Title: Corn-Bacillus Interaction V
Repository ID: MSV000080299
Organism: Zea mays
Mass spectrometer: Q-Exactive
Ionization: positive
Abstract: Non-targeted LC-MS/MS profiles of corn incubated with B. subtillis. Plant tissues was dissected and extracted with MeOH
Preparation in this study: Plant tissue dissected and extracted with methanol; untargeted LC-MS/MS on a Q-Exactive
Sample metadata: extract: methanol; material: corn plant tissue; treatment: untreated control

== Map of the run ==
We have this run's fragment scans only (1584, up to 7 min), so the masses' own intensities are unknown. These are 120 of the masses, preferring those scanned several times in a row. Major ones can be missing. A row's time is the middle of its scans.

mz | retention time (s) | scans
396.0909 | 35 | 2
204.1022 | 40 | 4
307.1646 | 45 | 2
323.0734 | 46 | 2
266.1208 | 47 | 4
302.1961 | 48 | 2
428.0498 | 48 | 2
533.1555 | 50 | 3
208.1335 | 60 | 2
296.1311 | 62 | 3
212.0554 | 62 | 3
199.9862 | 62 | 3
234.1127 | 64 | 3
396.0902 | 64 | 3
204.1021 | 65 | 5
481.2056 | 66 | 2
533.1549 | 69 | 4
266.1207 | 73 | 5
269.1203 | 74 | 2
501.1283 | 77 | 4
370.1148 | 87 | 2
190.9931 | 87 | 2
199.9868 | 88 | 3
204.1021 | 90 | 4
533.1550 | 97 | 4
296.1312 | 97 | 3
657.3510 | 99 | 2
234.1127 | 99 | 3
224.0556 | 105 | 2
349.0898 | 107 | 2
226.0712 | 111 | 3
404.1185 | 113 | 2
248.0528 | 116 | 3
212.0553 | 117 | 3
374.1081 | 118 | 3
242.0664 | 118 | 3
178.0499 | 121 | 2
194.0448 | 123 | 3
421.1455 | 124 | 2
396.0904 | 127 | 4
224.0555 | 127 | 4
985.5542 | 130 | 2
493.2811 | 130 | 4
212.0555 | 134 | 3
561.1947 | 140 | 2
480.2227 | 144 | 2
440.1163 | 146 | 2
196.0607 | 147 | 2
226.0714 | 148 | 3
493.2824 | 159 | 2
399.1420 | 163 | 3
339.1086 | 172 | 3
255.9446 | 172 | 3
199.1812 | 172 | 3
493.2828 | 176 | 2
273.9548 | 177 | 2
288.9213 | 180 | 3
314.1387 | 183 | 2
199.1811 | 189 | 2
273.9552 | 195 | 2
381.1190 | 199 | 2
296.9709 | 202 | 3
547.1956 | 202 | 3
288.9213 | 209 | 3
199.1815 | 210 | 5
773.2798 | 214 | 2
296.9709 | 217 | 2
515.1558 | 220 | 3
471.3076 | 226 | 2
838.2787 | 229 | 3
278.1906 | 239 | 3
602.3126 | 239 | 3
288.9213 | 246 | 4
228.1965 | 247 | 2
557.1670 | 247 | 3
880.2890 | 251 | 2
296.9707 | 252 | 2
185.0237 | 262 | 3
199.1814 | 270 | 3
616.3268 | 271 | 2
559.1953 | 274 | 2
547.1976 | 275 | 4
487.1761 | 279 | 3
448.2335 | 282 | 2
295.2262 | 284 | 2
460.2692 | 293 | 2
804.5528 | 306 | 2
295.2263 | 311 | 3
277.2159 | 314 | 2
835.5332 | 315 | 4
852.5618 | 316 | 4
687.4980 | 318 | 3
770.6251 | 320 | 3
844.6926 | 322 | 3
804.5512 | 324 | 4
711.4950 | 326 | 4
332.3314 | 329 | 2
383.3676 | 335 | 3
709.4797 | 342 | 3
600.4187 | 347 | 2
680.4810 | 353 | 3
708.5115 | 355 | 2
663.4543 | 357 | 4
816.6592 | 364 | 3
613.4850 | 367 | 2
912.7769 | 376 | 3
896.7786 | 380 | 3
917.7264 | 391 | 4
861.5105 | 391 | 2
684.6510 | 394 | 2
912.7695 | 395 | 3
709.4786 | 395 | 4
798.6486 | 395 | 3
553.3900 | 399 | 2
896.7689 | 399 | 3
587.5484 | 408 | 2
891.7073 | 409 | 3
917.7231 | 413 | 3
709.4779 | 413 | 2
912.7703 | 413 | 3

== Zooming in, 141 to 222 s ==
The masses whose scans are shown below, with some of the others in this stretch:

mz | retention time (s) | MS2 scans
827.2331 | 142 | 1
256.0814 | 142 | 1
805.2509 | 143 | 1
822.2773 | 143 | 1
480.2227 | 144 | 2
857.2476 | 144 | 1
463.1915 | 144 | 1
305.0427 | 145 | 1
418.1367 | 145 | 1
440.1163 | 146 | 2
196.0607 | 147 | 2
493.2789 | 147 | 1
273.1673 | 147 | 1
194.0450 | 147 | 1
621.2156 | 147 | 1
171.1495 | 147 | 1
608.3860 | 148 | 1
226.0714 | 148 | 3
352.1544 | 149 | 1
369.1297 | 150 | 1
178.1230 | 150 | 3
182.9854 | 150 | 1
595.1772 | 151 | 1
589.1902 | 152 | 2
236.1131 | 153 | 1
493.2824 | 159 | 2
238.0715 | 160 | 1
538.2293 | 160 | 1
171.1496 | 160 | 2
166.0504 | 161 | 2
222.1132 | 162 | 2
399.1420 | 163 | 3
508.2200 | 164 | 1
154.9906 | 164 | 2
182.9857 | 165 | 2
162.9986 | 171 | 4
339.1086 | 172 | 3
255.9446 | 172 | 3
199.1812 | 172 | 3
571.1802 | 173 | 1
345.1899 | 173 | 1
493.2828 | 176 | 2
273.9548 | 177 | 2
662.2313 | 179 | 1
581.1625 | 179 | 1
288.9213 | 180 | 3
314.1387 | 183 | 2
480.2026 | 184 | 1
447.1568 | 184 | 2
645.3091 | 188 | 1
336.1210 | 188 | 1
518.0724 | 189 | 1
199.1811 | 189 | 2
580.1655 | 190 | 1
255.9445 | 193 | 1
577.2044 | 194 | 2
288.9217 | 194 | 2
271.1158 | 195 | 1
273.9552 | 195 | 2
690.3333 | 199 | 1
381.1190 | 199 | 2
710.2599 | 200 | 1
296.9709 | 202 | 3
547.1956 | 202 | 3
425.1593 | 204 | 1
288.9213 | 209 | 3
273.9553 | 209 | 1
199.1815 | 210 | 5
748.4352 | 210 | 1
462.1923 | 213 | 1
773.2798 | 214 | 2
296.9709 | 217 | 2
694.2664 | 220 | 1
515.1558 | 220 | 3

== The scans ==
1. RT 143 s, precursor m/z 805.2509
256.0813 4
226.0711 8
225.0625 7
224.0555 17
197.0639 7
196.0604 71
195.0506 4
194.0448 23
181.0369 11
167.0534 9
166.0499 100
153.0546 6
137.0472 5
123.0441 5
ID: Small ions: 153.0546 C8H9O3+, 123.0441 C7H7O2+.

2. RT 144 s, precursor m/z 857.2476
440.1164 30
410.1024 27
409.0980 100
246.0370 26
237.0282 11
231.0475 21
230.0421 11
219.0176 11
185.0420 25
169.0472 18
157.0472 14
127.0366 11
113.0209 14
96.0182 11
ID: Tentative composition C34H46N2NaO22+. Estimated probability 0.54.
Peak assignments: 440.1164 = C17H23NNaO11+; 246.0370 = C10H9NNaO5+; 231.0475 = C7H12NaO7+; 230.0421 = C10H9NNaO4+; 185.0420 = C6H10NaO5+; 169.0472 = C6H10NaO4+; 157.0472 = C5H10NaO4+; 127.0366 = C4H8NaO3+; 113.0209 = C3H6NaO3+

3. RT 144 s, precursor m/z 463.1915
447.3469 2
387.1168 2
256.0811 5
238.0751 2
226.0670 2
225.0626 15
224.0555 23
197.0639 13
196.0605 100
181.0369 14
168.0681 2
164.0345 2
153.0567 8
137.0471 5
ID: Ion C19H31N2O11+, likely [M+NH4]+ of C19H27NO11; structure open. Estimated probability 0.75.
Peak assignments: 256.0811 = C11H14NO6+; 225.0626 = C10H11NO5+•; 224.0555 = C10H10NO5+; 196.0605 = C9H10NO4+; 181.0369 = C8H7NO4+•

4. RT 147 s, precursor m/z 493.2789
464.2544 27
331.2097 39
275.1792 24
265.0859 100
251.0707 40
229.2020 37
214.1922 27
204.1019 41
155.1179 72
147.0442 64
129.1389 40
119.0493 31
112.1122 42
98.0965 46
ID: Tentative composition C28H37N4O4+. This scan alone may not settle the call. Estimated probability 0.51.
Peak assignments: 464.2544 = C27H34N3O4+ (CH3N lost); 275.1792 = C21H23+; 265.0859 = C17H13O3+; 251.0707 = C16H11O3+; 229.2020 = C11H25N4O+; 214.1922 = C11H24N3O+; 204.1019 = C12H14NO2+; 155.1179 = C8H15N2O+; 147.0442 = C9H7O2+; 129.1389 = C7H17N2+; 119.0493 = C8H7O+; 112.1122 = C7H14N+; 98.0965 = C6H12N+
Structure candidates for C28H36N4O4 [M+H]+, most likely first: O=C1C2c3cc(ccc3OC2c2ccc(O)cc2)C2CC(O)=NCCCN1CCCCNCCCN2, p=0.17; O=C1CC2NCCCNCCCCN(CCCN1)C(=O)C=Cc1ccc(O)c(c1)Oc1ccc2cc1, p=0.05; O=C1CC2NCCCNCCCCN(CCCN1)C(=O)C1c3c(cccc32)OC1c1ccc(O)cc1, p=0.03; something else, p=0.75

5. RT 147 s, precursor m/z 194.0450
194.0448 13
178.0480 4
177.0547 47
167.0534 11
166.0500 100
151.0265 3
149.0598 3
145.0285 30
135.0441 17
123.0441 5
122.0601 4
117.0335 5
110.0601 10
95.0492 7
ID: Composition C9H8NO4+; not identified further. Estimated probability 1.00.
Peak assignments: 194.0448 = C9H8NO4+ (precursor); 166.0500 = C8H8NO3+ (CO lost); 135.0441 = C8H7O2+ (CHNO2 lost); 123.0441 = C7H7O2+ (C2HNO2 lost); 122.0601 = C7H8NO+ (C2O3 lost); 117.0335 = C8H5O+ (CH3NO3 lost); 110.0601 = C6H8NO+ (C3O3 lost); 95.0492 = C6H7O+ (C3HNO3 lost)

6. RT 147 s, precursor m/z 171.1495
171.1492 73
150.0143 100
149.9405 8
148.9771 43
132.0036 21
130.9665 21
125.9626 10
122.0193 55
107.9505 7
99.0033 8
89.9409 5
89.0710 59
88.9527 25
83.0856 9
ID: Tentative composition C9H19N2O+. Another ion of the same compound would help confirm this. Some main peaks are unassigned, so the spectrum may be mixed.

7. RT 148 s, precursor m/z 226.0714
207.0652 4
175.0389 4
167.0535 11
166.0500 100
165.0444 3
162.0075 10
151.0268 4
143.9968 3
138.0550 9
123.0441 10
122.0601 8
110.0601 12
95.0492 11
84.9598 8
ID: [M+H]+ of C10H11NO5; best candidate, uncertain: HDMBOA, COc1ccc2c(c1)OC(O)C(=O)N2OC. Estimated probability 0.64.
Peak assignments: 166.0500 = C8H8NO3+ (C2H4O2 lost); 138.0550 = C7H8NO2+ (C3H4O3 lost); 123.0441 = C7H7O2+ (C3H5NO3 lost); 122.0601 = C7H8NO+ (C3H4O4 lost); 110.0601 = C6H8NO+ (C4H4O4 lost); 95.0492 = C6H7O+ (C4H5NO4 lost)
Structure candidates for C10H11NO5 [M+H]+, most likely first: HDMBOA, COc1ccc2c(c1)OC(O)C(=O)N2OC, p=0.64; 4-hydroxy-2,7-dimethoxy-1,4-benzoxazin-3-one, COc1ccc2c(c1)OC(OC)C(=O)N2O, p=0.04; COC(=O)C(=O)Nc1cc(OC)ccc1O (in silico), p=0.03; something else, p=0.29

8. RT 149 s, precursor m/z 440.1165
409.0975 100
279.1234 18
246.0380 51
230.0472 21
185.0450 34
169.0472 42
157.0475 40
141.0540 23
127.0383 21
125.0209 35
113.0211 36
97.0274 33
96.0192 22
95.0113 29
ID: Ion C17H23NNaO11+, likely [M+Na]+ of C17H23NO11; structure open. Estimated probability 0.75.
Peak assignments: 409.0975 = C16H20NNaO10+•; 279.1234 = C15H19O5+ (C2H4NNaO6 lost); 246.0380 = C10H9NNaO5+ (C7H14O6 lost); 185.0450 = C8H9O5+; 169.0472 = C6H10NaO4+; 157.0475 = C5H10NaO4+; 141.0540 = C7H9O3+; 127.0383 = C6H7O3+; 125.0209 = C4H6NaO3+; 113.0211 = C3H6NaO3+; 95.0113 = C3H4NaO2+
Structure candidates for C17H23NO11 [M+Na]+, most likely first: HDM2BOA-glucoside, COc1ccc2c(c1OC)OC(OC1OC(CO)C(O)C(O)C1O)C(=O)N2OC, p=0.44; something else, p=0.56

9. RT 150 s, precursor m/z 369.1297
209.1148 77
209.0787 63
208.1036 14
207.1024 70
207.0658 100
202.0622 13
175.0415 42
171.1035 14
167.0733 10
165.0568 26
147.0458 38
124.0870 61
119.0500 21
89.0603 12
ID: Small ions: 124.0870 C6H10N3+, 89.0603 C4H9O2+.

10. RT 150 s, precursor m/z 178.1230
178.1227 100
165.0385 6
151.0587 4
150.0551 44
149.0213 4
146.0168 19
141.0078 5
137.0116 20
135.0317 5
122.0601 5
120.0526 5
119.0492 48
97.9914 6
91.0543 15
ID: Ion C11H16NO+, likely [M+H]+ of C11H15NO; structure open.

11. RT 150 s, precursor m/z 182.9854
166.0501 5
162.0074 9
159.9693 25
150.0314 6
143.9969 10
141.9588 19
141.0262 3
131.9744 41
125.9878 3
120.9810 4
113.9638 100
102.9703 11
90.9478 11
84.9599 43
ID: Likely inorganic or metal-containing ion. Estimated probability 0.80.

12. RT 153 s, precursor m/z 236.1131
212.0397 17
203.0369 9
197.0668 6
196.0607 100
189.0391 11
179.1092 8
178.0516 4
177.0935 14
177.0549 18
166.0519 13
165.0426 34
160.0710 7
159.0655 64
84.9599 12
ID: Tentative composition C9H18NO6+. Another ion of the same compound would help confirm this. Some main peaks are unassigned, so the spectrum may be mixed.

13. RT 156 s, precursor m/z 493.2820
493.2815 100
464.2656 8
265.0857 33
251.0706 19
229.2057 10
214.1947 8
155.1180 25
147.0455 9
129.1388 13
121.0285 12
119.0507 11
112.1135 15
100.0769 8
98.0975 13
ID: Tentatively O=C1C2c3cc(ccc3OC2c2ccc(O)cc2)C2CC(O)=NCCCN1CCCCNCCCN2 or a related isomer (C28H36N4O4, [M+H]+). Estimated probability 0.51. Class: 2-arylbenzofuran flavonoids. This scan alone may not settle the call.
Peak assignments: 493.2815 = C28H37N4O4+ (precursor); 265.0857 = C17H13O3+; 251.0706 = C16H11O3+; 155.1180 = C8H15N2O+; 129.1388 = C7H17N2+; 121.0285 = C7H5O2+
Structure candidates for C28H36N4O4 [M+H]+, most likely first: O=C1C2c3cc(ccc3OC2c2ccc(O)cc2)C2CC(O)=NCCCN1CCCCNCCCN2, p=0.30; O=C1CC2NCCCCNCCCN(CCCN1)C(=O)C1c3cc2ccc3OC1c1ccc(O)cc1, p=0.07; O=C1CC2NCCCNCCCCN(CCCN1)C(=O)C=Cc1ccc(O)c(c1)Oc1ccc2cc1, p=0.06; O=C1CC2NCCCNCCCCN(CCCN1)C(=O)C1c3c(cccc32)OC1c1ccc(O)cc1, p=0.05; something else, p=0.52

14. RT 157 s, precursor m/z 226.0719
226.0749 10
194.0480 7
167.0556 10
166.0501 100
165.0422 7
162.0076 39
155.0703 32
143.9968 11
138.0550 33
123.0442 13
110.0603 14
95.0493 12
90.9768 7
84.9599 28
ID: Ion C10H12NO5+, likely [M+H]+ of C10H11NO5; structure open. Estimated probability 0.80.
Peak assignments: 166.0501 = C8H8NO3+ (C2H4O2 lost); 155.0703 = C8H11O3+ (C2HNO2 lost); 138.0550 = C7H8NO2+ (C3H4O3 lost); 123.0442 = C7H7O2+ (C3H5NO3 lost); 110.0603 = C6H8NO+ (C4H4O4 lost); 95.0493 = C6H7O+ (C4H5NO4 lost)

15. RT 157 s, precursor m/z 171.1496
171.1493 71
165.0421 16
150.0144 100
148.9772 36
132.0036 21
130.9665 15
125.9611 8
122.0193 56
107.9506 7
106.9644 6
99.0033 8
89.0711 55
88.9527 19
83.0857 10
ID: Tentative composition C9H19N2O+. This spectrum alone may not be enough to confirm it. Some main peaks are unassigned, so the spectrum may be mixed.

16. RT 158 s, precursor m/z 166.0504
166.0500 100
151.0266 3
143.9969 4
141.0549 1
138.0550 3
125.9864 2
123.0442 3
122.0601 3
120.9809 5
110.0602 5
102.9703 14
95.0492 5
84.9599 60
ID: Tentative composition C8H8NO3+. Possibly formed in the source.

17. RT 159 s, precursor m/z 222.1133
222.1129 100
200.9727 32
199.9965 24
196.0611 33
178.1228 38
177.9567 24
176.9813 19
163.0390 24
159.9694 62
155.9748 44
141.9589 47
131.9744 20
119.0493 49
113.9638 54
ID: Composition C12H16NO3+; not identified further. This scan alone may not settle the call. Some main peaks are unassigned, so the spectrum may be mixed.

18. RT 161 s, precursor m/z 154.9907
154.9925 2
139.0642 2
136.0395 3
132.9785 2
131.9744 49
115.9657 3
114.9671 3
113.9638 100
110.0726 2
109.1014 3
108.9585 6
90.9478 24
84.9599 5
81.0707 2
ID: Likely inorganic or metal-containing ion. Estimated probability 0.80.

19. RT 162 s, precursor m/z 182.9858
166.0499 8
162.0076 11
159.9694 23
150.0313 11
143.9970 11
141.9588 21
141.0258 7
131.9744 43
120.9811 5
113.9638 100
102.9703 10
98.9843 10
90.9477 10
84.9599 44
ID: Likely inorganic or metal-containing ion. Estimated probability 0.80.

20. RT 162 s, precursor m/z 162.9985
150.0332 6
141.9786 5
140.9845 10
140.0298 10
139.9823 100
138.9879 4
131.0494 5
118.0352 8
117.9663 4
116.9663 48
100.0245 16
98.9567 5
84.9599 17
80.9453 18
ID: Likely inorganic or metal-containing ion. Estimated probability 0.80.

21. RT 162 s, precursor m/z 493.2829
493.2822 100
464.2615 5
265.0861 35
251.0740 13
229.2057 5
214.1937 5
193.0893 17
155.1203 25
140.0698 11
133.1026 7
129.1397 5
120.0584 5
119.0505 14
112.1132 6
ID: Ion C28H37N4O4+, likely [M+H]+ of C28H36N4O4; structure open. This scan alone may not settle the call. Estimated probability 0.85.
Peak assignments: 493.2822 = C28H37N4O4+ (precursor); 265.0861 = C17H13O3+; 193.0893 = C14H11N+•; 140.0698 = C7H10NO2+; 129.1397 = C7H17N2+
Structure candidates for C28H36N4O4 [M+H]+, most likely first: O=C1C2c3cc(ccc3OC2c2ccc(O)cc2)C2CC(O)=NCCCN1CCCCNCCCN2, p=0.28; O=C1CC2NCCCNCCCCN(CCCN1)C(=O)C=Cc1ccc(O)c(c1)Oc1ccc2cc1, p=0.10; O=C1CC2NCCCNCCCCN(CCCN1)C(=O)C1c3c(cccc32)OC1c1ccc(O)cc1, p=0.09; O=C1CC2NCCCCNCCCN(CCCN1)C(=O)C1c3cc2ccc3OC1c1ccc(O)cc1, p=0.05; something else, p=0.48

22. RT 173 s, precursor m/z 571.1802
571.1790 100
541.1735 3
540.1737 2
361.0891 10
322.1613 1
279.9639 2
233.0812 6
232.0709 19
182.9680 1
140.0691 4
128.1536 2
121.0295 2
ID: Ion C27H32NaO12+, likely [M+Na]+ of C27H32O12; structure open. Estimated probability 0.95.
Peak assignments: 571.1790 = C27H32NaO12+ (precursor); 361.0891 = C16H18NaO8+; 233.0812 = C13H13O4+; 232.0709 = C11H13NaO4+•
Structure candidates for C27H32O12 [M+Na]+, most likely first: COc1cc(C=CC(=O)OCC2OC(Oc3c(OC)cc(C=CCO)cc3OC)C(O)C(O)C2O)ccc1O (in silico), p=0.12; something else, p=0.88

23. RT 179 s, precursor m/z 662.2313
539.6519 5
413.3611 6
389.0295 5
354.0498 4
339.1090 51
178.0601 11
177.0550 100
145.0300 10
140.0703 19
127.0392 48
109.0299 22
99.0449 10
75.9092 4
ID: Composition C28H40NO17+; not identified further. Estimated probability 0.99.
Peak assignments: 339.1090 = C19H17NO5+•; 177.0550 = C10H9O3+; 127.0392 = C6H7O3+; 99.0449 = C5H7O2+

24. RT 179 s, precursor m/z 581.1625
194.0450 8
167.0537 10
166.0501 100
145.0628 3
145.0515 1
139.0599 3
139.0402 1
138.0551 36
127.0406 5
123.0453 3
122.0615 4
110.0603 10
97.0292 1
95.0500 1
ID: Small ions: 138.0551 C7H8NO2+, 110.0603 C6H8NO+.

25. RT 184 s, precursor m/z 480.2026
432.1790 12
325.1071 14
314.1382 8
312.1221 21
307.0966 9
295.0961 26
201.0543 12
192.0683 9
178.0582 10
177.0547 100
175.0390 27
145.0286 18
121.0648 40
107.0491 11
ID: Ion C27H30NO7+, likely [M+H]+ of C27H29NO7; structure open. Estimated probability 0.91.
Peak assignments: 432.1790 = C26H26NO5+ (CH4O2 lost); 325.1071 = C19H17O5+ (C8H13NO2 lost); 314.1382 = C18H20NO4+ (C9H10O3 lost); 312.1221 = C18H18NO4+ (C9H12O3 lost); 307.0966 = C19H15O4+ (C8H15NO3 lost); 295.0961 = C18H15O4+ (C9H15NO3 lost); 201.0543 = C12H9O3+; 177.0547 = C10H9O3+; 175.0390 = C10H7O3+; 145.0286 = C9H5O2+; 121.0648 = C8H9O+; 107.0491 = C7H7O+
Structure candidates for C27H29NO7 [M+H]+, most likely first: COc1cc(C=CC(=O)NCCc2ccc(O)cc2)ccc1OC(CO)C(O)c1ccc(O)cc1 (in silico), p=0.16; something else, p=0.84

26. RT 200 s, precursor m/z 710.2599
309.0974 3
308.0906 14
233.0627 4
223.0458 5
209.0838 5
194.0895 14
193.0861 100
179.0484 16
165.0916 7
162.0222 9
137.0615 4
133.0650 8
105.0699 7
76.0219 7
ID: Small ions: 165.0916 C10H13O2+, 105.0699 C8H9+.

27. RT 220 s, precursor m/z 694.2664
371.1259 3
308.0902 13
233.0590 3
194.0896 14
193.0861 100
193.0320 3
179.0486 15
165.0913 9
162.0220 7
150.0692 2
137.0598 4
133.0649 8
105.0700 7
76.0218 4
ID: Small ions: 165.0913 C10H13O2+, 105.0700 C8H9+.

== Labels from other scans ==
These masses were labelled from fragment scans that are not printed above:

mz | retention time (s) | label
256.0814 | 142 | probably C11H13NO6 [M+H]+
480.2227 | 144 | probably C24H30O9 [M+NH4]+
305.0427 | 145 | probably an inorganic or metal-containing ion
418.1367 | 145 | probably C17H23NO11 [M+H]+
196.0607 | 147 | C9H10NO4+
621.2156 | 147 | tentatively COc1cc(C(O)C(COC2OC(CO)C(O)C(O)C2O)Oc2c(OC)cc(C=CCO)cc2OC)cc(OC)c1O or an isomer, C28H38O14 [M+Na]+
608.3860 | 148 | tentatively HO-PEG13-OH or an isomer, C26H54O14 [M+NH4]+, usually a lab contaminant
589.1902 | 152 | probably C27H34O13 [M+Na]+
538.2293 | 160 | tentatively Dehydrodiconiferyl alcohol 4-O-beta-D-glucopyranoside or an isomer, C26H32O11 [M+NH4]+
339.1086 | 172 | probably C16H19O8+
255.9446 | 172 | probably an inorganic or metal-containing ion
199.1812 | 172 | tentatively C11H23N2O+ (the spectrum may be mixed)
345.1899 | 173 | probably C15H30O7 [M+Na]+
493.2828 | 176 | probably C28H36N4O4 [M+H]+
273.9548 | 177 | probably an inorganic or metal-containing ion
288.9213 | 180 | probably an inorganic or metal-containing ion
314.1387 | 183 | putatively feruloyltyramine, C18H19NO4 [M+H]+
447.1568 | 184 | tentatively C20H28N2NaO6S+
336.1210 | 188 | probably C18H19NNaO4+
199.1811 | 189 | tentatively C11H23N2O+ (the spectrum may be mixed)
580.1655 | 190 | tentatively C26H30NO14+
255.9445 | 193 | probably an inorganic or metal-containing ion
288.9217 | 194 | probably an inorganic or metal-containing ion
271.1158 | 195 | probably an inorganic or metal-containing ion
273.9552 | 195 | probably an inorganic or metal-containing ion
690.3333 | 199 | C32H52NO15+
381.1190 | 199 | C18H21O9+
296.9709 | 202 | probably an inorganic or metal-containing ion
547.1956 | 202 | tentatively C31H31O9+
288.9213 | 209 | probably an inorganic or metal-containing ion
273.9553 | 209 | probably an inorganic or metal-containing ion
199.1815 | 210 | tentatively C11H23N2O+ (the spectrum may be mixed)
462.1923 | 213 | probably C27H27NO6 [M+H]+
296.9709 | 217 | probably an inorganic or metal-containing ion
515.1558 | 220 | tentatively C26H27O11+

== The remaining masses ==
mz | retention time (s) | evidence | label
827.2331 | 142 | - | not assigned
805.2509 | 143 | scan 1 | not assigned
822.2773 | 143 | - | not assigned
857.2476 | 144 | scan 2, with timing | probably [2M+Na]+ of the molecule that gives 418.1367 (C17H23NO11)
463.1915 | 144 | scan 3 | probably C19H27NO11 [M+NH4]+
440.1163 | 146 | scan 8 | probably C17H23NO11 [M+Na]+
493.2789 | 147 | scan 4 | tentatively C28H37N4O4+
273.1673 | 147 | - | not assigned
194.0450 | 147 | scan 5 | C9H8NO4+
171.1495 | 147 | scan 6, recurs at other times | tentatively C9H19N2O+ (the spectrum may be mixed) (perhaps background, or a peak's tail)
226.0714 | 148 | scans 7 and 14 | tentatively HDMBOA, C10H11NO5 [M+H]+
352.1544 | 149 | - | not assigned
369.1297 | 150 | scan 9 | not assigned
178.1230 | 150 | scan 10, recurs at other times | probably C11H15NO [M+H]+ (perhaps background, or a peak's tail)
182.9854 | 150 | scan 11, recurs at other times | probably an inorganic or metal-containing ion (perhaps background, or a peak's tail)
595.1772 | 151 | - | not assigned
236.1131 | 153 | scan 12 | tentatively C9H18NO6+ (the spectrum may be mixed)
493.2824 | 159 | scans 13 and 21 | tentatively O=C1C2c3cc(ccc3OC2c2ccc(O)cc2)C2CC(O)=NCCCN1CCCCNCCCN2 or an isomer, C28H36N4O4 [M+H]+
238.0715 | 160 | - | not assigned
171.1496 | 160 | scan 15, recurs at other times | tentatively C9H19N2O+ (the spectrum may be mixed) (perhaps background, or a peak's tail)
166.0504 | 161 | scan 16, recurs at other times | tentatively C8H8NO3+ (perhaps background, or a peak's tail)
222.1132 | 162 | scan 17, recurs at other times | probably C12H16NO3+ (the spectrum may be mixed) (perhaps background, or a peak's tail)
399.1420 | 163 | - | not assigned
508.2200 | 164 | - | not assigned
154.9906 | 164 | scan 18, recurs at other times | probably an inorganic or metal-containing ion (perhaps background, or a peak's tail)
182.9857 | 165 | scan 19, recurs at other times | probably an inorganic or metal-containing ion (perhaps background, or a peak's tail)
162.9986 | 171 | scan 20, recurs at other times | probably an inorganic or metal-containing ion (perhaps background, or a peak's tail)
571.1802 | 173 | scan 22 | probably C27H32O12 [M+Na]+
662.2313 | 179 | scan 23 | C28H40NO17+
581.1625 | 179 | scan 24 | not assigned
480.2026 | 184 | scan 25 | probably C27H29NO7 [M+H]+
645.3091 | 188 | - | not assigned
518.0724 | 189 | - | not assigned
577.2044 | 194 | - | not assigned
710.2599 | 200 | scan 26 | not assigned
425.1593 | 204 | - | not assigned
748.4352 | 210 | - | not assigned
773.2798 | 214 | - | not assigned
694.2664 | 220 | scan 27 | not assigned

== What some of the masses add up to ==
- At 145 s, 2 masses probably come from one molecule, C17H23NO11: 418.1367 [M+H]+ and 857.2476 [2M+Na]+.